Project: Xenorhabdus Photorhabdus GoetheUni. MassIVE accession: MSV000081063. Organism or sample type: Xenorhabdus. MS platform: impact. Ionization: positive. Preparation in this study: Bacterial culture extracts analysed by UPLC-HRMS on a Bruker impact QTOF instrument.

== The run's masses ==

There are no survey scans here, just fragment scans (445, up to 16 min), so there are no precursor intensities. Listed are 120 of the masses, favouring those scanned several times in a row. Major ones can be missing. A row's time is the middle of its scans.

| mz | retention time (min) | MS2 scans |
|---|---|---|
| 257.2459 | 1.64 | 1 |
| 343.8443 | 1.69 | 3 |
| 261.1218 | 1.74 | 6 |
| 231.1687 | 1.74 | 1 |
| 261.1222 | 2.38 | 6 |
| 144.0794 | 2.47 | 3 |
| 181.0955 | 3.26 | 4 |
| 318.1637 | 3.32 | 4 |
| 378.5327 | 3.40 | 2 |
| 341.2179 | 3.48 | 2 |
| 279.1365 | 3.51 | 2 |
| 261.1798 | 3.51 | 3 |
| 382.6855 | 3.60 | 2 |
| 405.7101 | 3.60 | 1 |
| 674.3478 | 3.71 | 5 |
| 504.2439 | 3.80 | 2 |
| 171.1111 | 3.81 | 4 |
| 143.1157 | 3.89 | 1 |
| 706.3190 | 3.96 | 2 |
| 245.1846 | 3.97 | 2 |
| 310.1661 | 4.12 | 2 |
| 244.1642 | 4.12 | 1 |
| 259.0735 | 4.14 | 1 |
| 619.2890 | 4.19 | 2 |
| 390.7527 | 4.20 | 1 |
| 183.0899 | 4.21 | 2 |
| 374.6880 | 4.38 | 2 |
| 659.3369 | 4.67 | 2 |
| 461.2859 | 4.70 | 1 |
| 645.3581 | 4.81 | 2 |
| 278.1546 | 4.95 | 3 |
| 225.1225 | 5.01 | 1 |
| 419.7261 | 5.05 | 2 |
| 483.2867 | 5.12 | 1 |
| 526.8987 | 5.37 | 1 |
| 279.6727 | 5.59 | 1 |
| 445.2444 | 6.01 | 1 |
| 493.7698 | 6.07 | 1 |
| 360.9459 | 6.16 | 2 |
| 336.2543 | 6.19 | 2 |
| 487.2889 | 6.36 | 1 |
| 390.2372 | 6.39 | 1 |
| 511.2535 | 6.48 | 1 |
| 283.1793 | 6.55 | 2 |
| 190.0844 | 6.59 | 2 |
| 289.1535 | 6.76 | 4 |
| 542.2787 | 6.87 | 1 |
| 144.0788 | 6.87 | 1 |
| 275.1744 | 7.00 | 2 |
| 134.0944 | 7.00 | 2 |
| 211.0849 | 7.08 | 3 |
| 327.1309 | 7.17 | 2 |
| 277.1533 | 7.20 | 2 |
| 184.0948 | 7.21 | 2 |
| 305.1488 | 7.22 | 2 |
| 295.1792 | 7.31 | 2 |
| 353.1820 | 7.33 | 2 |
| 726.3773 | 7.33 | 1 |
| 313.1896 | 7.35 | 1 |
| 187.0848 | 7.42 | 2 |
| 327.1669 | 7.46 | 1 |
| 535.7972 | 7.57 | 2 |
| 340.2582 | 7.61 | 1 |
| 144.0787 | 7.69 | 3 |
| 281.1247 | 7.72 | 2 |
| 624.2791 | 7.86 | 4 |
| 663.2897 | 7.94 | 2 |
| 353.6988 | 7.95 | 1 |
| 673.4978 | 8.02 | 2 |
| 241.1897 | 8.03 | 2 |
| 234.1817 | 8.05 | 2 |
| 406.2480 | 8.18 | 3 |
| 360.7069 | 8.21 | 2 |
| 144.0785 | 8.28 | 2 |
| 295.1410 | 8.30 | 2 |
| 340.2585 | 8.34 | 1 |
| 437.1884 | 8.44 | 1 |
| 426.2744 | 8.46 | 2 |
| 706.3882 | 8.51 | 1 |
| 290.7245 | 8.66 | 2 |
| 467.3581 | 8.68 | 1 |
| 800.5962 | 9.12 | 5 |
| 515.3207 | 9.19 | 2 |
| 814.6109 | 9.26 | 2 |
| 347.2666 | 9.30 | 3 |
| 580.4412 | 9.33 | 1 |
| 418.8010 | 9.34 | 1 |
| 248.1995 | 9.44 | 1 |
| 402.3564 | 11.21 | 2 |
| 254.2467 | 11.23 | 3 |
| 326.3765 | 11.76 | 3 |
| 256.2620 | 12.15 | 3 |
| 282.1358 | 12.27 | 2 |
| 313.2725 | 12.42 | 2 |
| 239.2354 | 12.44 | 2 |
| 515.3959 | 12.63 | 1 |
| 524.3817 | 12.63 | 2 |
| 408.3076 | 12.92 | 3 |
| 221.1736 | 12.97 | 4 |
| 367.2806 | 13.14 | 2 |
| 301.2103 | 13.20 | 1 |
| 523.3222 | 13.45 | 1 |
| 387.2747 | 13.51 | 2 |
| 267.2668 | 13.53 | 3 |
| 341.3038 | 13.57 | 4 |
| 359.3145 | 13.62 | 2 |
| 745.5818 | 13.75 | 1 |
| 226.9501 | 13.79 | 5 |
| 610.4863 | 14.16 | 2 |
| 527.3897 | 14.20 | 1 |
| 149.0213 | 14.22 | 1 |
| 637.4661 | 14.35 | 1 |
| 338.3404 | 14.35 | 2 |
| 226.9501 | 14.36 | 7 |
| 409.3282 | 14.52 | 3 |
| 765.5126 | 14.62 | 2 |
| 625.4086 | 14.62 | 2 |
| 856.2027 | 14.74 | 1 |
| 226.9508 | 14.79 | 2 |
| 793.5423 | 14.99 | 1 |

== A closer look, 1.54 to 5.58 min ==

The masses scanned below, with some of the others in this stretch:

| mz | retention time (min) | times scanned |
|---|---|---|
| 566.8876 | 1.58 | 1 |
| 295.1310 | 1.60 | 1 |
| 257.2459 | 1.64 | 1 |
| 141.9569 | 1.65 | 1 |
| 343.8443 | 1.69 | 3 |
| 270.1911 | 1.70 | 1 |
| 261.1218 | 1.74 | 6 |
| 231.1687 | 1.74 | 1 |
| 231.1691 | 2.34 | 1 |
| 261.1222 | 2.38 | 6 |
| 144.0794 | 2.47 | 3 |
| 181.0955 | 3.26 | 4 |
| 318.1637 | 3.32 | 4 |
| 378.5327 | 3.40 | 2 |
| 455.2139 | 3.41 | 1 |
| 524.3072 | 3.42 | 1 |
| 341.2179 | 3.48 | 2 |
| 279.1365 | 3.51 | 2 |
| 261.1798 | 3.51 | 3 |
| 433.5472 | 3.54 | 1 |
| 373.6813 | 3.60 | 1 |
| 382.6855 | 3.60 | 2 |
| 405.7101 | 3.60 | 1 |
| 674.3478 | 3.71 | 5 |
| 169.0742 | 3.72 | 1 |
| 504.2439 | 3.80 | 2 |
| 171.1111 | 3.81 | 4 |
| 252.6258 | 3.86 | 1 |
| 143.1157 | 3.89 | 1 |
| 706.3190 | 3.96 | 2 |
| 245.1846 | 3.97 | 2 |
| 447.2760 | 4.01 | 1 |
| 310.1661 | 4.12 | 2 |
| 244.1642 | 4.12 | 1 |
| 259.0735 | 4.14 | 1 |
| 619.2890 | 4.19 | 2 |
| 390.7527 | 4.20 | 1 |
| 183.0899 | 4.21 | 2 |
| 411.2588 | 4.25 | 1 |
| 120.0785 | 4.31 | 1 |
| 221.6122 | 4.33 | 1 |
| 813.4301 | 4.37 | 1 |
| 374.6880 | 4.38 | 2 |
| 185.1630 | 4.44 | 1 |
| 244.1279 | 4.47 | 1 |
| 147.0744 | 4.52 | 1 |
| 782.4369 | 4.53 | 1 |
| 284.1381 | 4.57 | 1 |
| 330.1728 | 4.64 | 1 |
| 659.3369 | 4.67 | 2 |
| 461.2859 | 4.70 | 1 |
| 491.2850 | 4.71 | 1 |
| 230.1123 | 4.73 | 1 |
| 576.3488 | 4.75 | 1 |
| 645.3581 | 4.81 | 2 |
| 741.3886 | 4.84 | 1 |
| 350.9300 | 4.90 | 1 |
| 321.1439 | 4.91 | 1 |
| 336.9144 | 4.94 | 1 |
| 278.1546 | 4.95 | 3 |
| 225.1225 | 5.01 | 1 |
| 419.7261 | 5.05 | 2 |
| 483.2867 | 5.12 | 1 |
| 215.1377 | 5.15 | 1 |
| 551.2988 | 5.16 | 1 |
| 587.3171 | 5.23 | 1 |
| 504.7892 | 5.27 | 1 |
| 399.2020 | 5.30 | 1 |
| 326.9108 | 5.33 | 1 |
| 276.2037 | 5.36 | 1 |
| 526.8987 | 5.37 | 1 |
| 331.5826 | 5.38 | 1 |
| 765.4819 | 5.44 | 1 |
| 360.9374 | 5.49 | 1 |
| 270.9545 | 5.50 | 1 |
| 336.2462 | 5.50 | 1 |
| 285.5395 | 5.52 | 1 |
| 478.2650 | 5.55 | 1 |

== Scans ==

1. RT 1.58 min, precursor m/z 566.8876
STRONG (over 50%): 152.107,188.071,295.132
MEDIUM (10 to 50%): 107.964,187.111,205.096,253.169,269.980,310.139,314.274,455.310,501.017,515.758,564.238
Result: By mass alone: 152.107 C9H14NO+.

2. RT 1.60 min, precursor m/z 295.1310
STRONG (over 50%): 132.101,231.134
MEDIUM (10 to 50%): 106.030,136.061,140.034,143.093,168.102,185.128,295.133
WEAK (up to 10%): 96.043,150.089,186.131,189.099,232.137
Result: Ranked ion formulas (unconfirmed): C11H23N2O5S+ 0.46.

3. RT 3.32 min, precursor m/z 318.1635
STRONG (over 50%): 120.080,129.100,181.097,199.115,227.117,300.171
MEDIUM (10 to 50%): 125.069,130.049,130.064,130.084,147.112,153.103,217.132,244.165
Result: Tentative composition C13H24N3O6+. Confidence 0.60.
Peak formulas, by exact mass:
  244.165 C11H22N3O3+ loss of C2H2O3
  181.097 C9H13N2O2+ loss of C4H11NO4
  153.103 C8H13N2O+ loss of C5H11NO5
  147.112 C6H15N2O2+ loss of C7H9NO4
  130.084 C6H12NO2+ loss of C7H12N2O4
  130.064 C9H8N+
  130.049 C5H8NO3+ loss of C8H16N2O3
  129.100 C6H13N2O+ loss of C7H11NO5
  125.069 C6H9N2O+ loss of C7H15NO5
  120.080 C8H10N+ loss of C5H14N2O6

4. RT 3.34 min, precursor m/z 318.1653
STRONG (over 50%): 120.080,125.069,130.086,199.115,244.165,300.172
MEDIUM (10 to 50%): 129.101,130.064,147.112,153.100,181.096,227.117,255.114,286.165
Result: Tentative composition C13H24N3O6+. Confidence 0.60.
Peak formulas, by exact mass:
  244.165 C11H22N3O3+ loss of C2H2O3
  181.096 C9H13N2O2+ loss of C4H11NO4
  153.100 C8H13N2O+ loss of C5H11NO5
  147.112 C6H15N2O2+ loss of C7H9NO4
  130.086 C6H12NO2+ loss of C7H12N2O4
  130.064 C9H8N+
  129.101 C6H13N2O+ loss of C7H11NO5
  125.069 C6H9N2O+ loss of C7H15NO5
  120.080 C8H10N+ loss of C5H14N2O6

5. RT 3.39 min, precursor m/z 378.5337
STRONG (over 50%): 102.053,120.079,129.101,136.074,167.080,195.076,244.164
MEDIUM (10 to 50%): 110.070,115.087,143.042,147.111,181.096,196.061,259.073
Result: By mass alone: 115.087 C5H11N2O+, 102.053 C4H8NO2+.

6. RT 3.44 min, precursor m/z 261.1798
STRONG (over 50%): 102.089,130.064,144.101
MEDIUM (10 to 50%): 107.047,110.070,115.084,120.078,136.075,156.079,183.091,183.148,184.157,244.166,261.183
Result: C12H25N2O4+; most likely C12H24N2O4 as [M+H]+. No structure assigned. This scan alone may not settle the call. Confidence 0.75.
Peak formulas, by exact mass:
  183.148 C10H19N2O+ loss of C2H6O3
  144.101 C7H14NO2+ loss of C5H11NO2
  136.075 C8H10NO+
  130.064 C9H8N+
  120.078 C8H10N+
  115.084 C5H11N2O+ loss of C7H14O3
  107.047 C7H7O+
  102.089 C5H12NO+ loss of C7H13NO3

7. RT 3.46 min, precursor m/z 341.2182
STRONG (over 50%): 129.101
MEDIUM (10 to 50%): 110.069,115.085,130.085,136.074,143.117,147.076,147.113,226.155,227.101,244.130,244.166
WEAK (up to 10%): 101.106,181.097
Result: Tentative composition C16H29N4O4+. Confidence 0.59.
Candidates for C16H28N4O4 [M+H]+, with the chance of each:
  Pro-Lys-Pro, NCCCCC(NC(=O)C1CCCN1)C(=O)N1CCCC1C(=O)O: 7%
  prolylprolyllysine, NCCCCC(NC(=O)C1CCCN1C(=O)C1CCCN1)C(=O)O: 3%
  none of these: 90%
Peak formulas, by exact mass:
  244.130 C15H18NO2+
  227.101 C10H15N2O4+ loss of C6H14N2
  181.097 C9H13N2O2+ loss of C7H16N2O2
  147.113 C6H15N2O2+ loss of C10H14N2O2
  147.076 C5H11N2O3+ loss of C11H18N2O
  143.117 C7H15N2O+ loss of C9H14N2O3
  136.074 C8H10NO+
  130.085 C6H12NO2+
  129.101 C6H13N2O+
  115.085 C5H11N2O+
  110.069 C5H8N3+
  101.106 C5H13N2+

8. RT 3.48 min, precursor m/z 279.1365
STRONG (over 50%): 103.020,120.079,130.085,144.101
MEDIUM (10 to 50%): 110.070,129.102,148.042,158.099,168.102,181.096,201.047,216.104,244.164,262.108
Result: Tentative composition C11H23N2O4S+. Confidence 0.55.
Peak formulas, by exact mass:
  262.108 C11H20NO4S+ loss of NH3
  216.104 C10H18NO2S+ loss of CH5NO2
  181.096 C9H13N2O2+
  158.099 C8H16NS+ loss of C3H7NO4
  148.042 C5H10NO2S+ loss of C6H13NO2
  144.101 C7H14NO2+ loss of C4H9NO2S
  130.085 C6H12NO2+ loss of C5H11NO2S
  129.102 C6H13N2O+ loss of C5H10O3S
  120.079 C8H10N+
  103.020 C4H7OS+ loss of C7H16N2O3

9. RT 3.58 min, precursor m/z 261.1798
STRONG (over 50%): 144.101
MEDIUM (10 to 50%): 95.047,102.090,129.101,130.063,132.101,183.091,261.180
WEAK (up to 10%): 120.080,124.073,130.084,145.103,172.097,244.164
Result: C12H25N2O4+; most likely C12H24N2O4 as [M+H]+. No structure assigned. Confidence 0.81.
Peak formulas, by exact mass:
  261.180 precursor
  144.101 C7H14NO2+ loss of C5H11NO2
  132.101 C6H14NO2+ loss of C6H11NO2
  130.084 C6H12NO2+ loss of C6H13NO2
  130.063 C9H8N+
  129.101 C6H13N2O+ loss of C6H12O3
  124.073 C7H10NO+
  120.080 C8H10N+
  102.090 C5H12NO+ loss of C7H13NO3
  95.047 C6H7O+

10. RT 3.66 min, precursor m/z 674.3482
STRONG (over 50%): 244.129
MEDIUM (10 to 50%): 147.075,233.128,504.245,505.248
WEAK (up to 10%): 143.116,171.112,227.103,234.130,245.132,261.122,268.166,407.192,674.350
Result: [M+H]+ of C32H47N7O9; a weak lead is CC(N)C(=O)NC(C(=O)N1CCCC1C(=O)NC(Cc1ccc(O)cc1)C(=O)N1CCCC1C(=O)NC(CCC(N)=O)C(=O)O)C(C)C or something close to it. Confidence 0.51.
Peak formulas, by exact mass:
  674.350 precursor
  147.075 C5H11N2O3+

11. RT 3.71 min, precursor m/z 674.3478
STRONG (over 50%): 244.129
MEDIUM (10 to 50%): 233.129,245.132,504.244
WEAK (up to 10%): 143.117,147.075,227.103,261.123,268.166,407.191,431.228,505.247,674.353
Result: [M+H]+ of C32H47N7O9; a weak lead is CC(N)C(=O)NC(C(=O)N1CCCC1C(=O)NC(Cc1ccc(O)cc1)C(=O)N1CCCC1C(=O)NC(CCC(N)=O)C(=O)O)C(C)C or something close to it. Confidence 0.51.
Peak formulas, by exact mass:
  147.075 C5H11N2O3+

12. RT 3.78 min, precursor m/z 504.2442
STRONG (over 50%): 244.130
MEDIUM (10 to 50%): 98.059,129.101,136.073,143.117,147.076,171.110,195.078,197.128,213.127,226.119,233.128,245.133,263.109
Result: C24H34N5O7+; most likely C24H33N5O7 as [M+H]+. No structure assigned. This scan alone may not settle the call. Confidence 0.85.
Candidates for C24H33N5O7 [M+H]+, with the chance of each:
  NC(=O)CCC(NC(=O)C1CCCN1C(=O)C(Cc1ccc(O)cc1)NC(=O)C1CCCN1)C(=O)O (in silico): 17%
  none of these: 83%
Peak formulas, by exact mass:
  244.130 C15H18NO2+
  226.119 C15H16NO+
  213.127 C15H17O+
  197.128 C10H17N2O2+
  195.078 C14H11O+
  171.110 C8H15N2O2+
  147.076 C5H11N2O3+
  143.117 C7H15N2O+
  136.073 C8H10NO+
  129.101 C6H13N2O+
  98.059 C5H8NO+

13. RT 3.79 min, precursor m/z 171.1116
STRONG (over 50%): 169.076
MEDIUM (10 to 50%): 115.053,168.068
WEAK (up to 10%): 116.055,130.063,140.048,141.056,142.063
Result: Tentative composition C8H15N2O2+. Some main peaks are unassigned, so the spectrum may be mixed.

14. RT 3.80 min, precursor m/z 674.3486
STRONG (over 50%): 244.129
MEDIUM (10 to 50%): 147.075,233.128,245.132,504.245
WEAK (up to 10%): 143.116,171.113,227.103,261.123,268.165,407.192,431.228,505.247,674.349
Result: [M+H]+ of C32H47N7O9; a weak lead is CC(N)C(=O)NC(C(=O)N1CCCC1C(=O)NC(Cc1ccc(O)cc1)C(=O)N1CCCC1C(=O)NC(CCC(N)=O)C(=O)O)C(C)C or something close to it. Confidence 0.51.
Peak formulas, by exact mass:
  674.349 precursor
  147.075 C5H11N2O3+

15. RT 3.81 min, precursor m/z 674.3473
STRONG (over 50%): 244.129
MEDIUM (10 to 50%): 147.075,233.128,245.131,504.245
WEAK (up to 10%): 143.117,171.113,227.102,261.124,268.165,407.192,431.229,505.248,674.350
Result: [M+H]+ of C32H47N7O9; a weak lead is CC(N)C(=O)NC(C(=O)N1CCCC1C(=O)NC(Cc1ccc(O)cc1)C(=O)N1CCCC1C(=O)NC(CCC(N)=O)C(=O)O)C(C)C or something close to it. Confidence 0.51.
Peak formulas, by exact mass:
  674.350 precursor
  147.075 C5H11N2O3+

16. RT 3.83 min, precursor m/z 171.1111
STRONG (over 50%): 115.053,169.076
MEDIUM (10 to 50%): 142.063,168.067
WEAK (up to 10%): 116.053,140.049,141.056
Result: Tentative composition C8H15N2O2+. Some main peaks are unassigned, so the spectrum may be mixed.

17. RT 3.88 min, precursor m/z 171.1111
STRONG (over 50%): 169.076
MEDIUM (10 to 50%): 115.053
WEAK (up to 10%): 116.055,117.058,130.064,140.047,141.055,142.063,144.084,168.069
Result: Tentative composition C8H15N2O2+. Some main peaks are unassigned, so the spectrum may be mixed.

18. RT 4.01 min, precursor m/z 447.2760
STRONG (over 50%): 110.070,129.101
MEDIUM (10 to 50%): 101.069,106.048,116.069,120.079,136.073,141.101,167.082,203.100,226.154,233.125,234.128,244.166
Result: By mass alone: 116.069 C5H10NO2+, 106.048 C3H8NO3+, 101.069 C4H9N2O+.

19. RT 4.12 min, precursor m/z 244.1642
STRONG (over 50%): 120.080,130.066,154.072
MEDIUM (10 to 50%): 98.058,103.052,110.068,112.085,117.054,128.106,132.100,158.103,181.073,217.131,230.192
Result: By mass alone: 120.080 C8H10N+. Often a marker: 120.080 (phenylalanine immonium); isomers are possible. Ranked ion formulas (unconfirmed): C11H22N3O3+ 0.23.

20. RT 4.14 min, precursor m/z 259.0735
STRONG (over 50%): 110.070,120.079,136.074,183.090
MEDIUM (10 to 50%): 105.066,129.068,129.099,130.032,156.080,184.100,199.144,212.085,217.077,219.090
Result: Mass differences fit C5H7NO3 to 130.032.

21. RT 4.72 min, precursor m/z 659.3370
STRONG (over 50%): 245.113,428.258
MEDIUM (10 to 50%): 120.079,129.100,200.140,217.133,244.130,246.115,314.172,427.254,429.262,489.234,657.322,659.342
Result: Tentative composition C30H48N6NaO9+. This ion alone may not settle the call. Confidence 0.80.
Peak formulas, by exact mass:
  217.133 C13H17N2O+
  129.100 C6H13N2O+
  120.079 C8H10N+

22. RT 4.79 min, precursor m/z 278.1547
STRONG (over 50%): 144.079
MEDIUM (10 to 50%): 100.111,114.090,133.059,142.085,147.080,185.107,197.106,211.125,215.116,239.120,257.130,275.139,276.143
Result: By mass alone: 100.111 C6H14N+.

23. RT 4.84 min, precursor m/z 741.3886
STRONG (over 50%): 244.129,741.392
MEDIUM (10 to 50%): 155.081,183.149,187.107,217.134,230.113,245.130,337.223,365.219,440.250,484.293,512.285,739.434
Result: [M+H]+ of C36H52N8O9; a weak lead is CCC(C)C(NC(=O)C1CCCN1C(=O)CNC(=O)C1CCCN1C(=O)C(N)Cc1ccccc1)C(=O)N1CCCC1C(=O)NC(CC(N)=O)C(=O)O or something close to it. Confidence 0.51.
Candidates for C36H52N8O9 [M+H]+, with the chance of each:
  CCC(C)C(NC(=O)C1CCCN1C(=O)CNC(=O)C1CCCN1C(=O)C(N)Cc1ccccc1)C(=O)N1CCCC1C(=O)NC(CC(N)=O)C(=O)O: 15%
  none of these: 85%
Peak formulas, by exact mass:
  741.392 precursor
  217.134 C13H17N2O+
  187.107 C8H15N2O3+
  183.149 C10H19N2O+
  155.081 C7H11N2O2+

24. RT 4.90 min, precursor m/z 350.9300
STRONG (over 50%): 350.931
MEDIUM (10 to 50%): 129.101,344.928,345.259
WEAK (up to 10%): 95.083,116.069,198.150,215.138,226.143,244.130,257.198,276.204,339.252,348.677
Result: By mass alone: 116.069 C5H10NO2+.

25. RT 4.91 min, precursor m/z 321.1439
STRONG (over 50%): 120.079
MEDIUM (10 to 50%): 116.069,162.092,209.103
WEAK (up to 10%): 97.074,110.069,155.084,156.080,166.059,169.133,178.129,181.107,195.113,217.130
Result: By mass alone: 156.080 C11H10N+, 116.069 C5H10NO2+.

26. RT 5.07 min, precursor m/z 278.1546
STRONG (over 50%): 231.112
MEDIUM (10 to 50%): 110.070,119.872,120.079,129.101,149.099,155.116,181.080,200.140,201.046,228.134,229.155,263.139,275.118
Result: Ranked ion formulas (unconfirmed): C19H20NO+ 0.51. Top candidate: [M+H]+ of C19H19NO. Assuming C19H20NO+: fragment formulas: 231.112 C18H15+, 228.134 C15H18NO+, 120.079 C8H10N+.

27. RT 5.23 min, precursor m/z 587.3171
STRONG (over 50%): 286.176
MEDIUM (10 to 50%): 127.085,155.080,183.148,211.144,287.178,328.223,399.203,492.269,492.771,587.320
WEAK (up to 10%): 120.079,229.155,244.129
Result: C29H43N6O7+; most likely C29H42N6O7 as [M+H]+. No structure assigned. This scan alone may not settle the call. Confidence 0.89.
Candidates for C29H42N6O7 [M+H]+, with the chance of each:
  CC(C)CC(NC(=O)C1CCCN1C(=O)C(Cc1ccccc1)NC(=O)C1CCCN1C(=O)CN)C(=O)NCC(=O)O (in silico): 10%
  CCC(C)C(NC(=O)C1CCCN1C(=O)C(Cc1ccccc1)NC(=O)C1CCCN1C(=O)CN)C(=O)NCC(=O)O (in silico): 5%
  none of these: 85%
Peak formulas, by exact mass:
  587.320 precursor
  492.269 C25H38N3O7+ loss of C4H5N3
  211.144 C11H19N2O2+
  183.148 C10H19N2O+
  155.080 C7H11N2O2+
  127.085 C6H11N2O+
  120.079 C8H10N+

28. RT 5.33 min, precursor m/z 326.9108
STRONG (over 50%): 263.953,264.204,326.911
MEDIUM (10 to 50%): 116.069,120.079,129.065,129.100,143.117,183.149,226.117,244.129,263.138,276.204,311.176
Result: By mass alone: 116.069 C5H10NO2+.

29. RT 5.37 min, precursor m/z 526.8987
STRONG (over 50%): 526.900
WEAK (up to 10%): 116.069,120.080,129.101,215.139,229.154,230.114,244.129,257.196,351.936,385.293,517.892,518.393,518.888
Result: By mass alone: 116.069 C5H10NO2+.

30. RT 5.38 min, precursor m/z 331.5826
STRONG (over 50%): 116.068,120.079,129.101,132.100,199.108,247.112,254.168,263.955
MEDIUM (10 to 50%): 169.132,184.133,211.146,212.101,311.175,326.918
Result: By mass alone: 116.068 C5H10NO2+.

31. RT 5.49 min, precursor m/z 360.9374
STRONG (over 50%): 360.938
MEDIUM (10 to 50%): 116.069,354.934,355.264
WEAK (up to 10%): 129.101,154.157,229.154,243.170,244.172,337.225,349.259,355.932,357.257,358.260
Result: By mass alone: 154.157 C10H20N+, 116.069 C5H10NO2+.

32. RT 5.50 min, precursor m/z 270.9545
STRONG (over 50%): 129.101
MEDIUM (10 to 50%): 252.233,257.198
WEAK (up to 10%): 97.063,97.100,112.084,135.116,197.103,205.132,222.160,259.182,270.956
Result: No confident match or formula.

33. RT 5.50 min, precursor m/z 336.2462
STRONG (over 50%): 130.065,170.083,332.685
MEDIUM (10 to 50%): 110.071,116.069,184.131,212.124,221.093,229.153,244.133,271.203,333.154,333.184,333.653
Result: By mass alone: 116.069 C5H10NO2+.

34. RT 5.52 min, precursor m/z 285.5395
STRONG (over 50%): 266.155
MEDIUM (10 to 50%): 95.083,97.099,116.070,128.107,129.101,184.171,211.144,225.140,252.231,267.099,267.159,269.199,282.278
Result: Unassigned.

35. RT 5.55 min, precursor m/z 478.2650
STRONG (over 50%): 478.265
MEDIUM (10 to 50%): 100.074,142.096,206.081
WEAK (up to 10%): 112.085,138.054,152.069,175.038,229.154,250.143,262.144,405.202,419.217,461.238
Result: Mass differences fit NH3 to 461.238. Ranked ion formulas (unconfirmed): C28H36N3O4+ 0.26.

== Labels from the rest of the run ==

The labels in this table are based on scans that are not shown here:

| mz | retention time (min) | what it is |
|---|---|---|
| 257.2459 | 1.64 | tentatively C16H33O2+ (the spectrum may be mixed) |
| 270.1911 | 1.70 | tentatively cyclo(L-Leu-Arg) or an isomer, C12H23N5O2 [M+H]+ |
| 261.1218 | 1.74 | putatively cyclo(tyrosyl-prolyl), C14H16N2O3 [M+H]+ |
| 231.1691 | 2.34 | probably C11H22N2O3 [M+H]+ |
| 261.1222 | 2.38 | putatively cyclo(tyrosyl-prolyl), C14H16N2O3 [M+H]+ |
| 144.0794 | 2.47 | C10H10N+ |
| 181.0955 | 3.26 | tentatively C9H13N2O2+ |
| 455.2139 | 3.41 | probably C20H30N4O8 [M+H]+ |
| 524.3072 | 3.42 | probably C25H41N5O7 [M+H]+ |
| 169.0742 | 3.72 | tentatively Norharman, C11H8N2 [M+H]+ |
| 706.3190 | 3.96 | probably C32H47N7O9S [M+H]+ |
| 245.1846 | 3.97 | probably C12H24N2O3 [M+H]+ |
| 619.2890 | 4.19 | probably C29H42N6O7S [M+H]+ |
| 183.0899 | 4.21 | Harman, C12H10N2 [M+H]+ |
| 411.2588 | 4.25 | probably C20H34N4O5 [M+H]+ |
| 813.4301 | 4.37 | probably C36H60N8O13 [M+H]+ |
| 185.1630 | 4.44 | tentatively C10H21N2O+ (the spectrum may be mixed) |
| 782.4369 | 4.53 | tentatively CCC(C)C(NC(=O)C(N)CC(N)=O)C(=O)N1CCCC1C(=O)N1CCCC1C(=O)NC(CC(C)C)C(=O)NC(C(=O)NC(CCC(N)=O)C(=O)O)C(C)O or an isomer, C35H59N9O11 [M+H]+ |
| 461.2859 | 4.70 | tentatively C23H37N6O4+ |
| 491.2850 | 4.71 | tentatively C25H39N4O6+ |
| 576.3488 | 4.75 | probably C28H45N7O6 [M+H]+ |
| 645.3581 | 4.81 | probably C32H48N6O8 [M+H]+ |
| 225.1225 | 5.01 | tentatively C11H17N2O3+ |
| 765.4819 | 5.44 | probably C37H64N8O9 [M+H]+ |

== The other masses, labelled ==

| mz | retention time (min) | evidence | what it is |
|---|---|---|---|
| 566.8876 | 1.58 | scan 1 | unassigned |
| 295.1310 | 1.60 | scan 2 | unassigned |
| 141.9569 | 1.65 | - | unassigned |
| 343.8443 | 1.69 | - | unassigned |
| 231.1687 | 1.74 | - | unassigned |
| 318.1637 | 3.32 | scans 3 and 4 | tentatively C13H24N3O6+ |
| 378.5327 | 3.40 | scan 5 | unassigned |
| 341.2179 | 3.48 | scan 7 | tentatively C16H29N4O4+ |
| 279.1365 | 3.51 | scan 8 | tentatively C11H23N2O4S+ |
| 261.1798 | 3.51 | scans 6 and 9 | probably C12H24N2O4 [M+H]+ |
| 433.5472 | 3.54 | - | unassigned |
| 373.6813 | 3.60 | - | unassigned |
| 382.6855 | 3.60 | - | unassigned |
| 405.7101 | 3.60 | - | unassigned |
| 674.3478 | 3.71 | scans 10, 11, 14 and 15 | tentatively CC(N)C(=O)NC(C(=O)N1CCCC1C(=O)NC(Cc1ccc(O)cc1)C(=O)N1CCCC1C(=O)NC(CCC(N)=O)C(=O)O)C(C)C or an isomer, C32H47N7O9 [M+H]+ |
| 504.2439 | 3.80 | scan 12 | probably C24H33N5O7 [M+H]+ |
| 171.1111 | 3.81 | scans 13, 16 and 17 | tentatively C8H15N2O2+ (the spectrum may be mixed) |
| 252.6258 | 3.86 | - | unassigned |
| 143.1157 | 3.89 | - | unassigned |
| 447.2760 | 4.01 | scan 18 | unassigned |
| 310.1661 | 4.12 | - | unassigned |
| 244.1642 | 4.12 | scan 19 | unassigned |
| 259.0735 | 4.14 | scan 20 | unassigned |
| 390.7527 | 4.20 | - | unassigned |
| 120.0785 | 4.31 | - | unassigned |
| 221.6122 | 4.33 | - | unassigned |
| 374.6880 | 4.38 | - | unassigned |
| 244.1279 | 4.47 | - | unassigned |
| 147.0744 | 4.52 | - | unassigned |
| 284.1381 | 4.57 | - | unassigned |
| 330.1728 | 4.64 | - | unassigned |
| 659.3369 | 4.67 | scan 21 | tentatively C30H48N6NaO9+ |
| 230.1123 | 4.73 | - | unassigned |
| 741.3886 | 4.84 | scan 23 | tentatively CCC(C)C(NC(=O)C1CCCN1C(=O)CNC(=O)C1CCCN1C(=O)C(N)Cc1ccccc1)C(=O)N1CCCC1C(=O)NC(CC(N)=O)C(=O)O or an isomer, C36H52N8O9 [M+H]+ |
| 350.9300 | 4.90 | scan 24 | unassigned |
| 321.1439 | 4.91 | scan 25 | unassigned |
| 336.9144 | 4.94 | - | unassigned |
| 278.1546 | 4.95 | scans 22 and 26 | unassigned |
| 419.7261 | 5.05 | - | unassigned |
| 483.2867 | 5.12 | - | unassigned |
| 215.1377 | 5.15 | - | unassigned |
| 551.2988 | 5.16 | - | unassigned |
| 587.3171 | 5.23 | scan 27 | probably C29H42N6O7 [M+H]+ |
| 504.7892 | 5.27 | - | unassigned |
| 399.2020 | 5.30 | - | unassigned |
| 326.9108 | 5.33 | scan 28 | unassigned |
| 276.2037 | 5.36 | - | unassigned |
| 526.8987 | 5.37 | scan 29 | unassigned |
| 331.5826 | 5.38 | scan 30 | unassigned |
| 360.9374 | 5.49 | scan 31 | unassigned |
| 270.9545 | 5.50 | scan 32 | unassigned |
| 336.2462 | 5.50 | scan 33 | unassigned |
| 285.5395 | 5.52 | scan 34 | unassigned |
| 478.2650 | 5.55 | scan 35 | unassigned |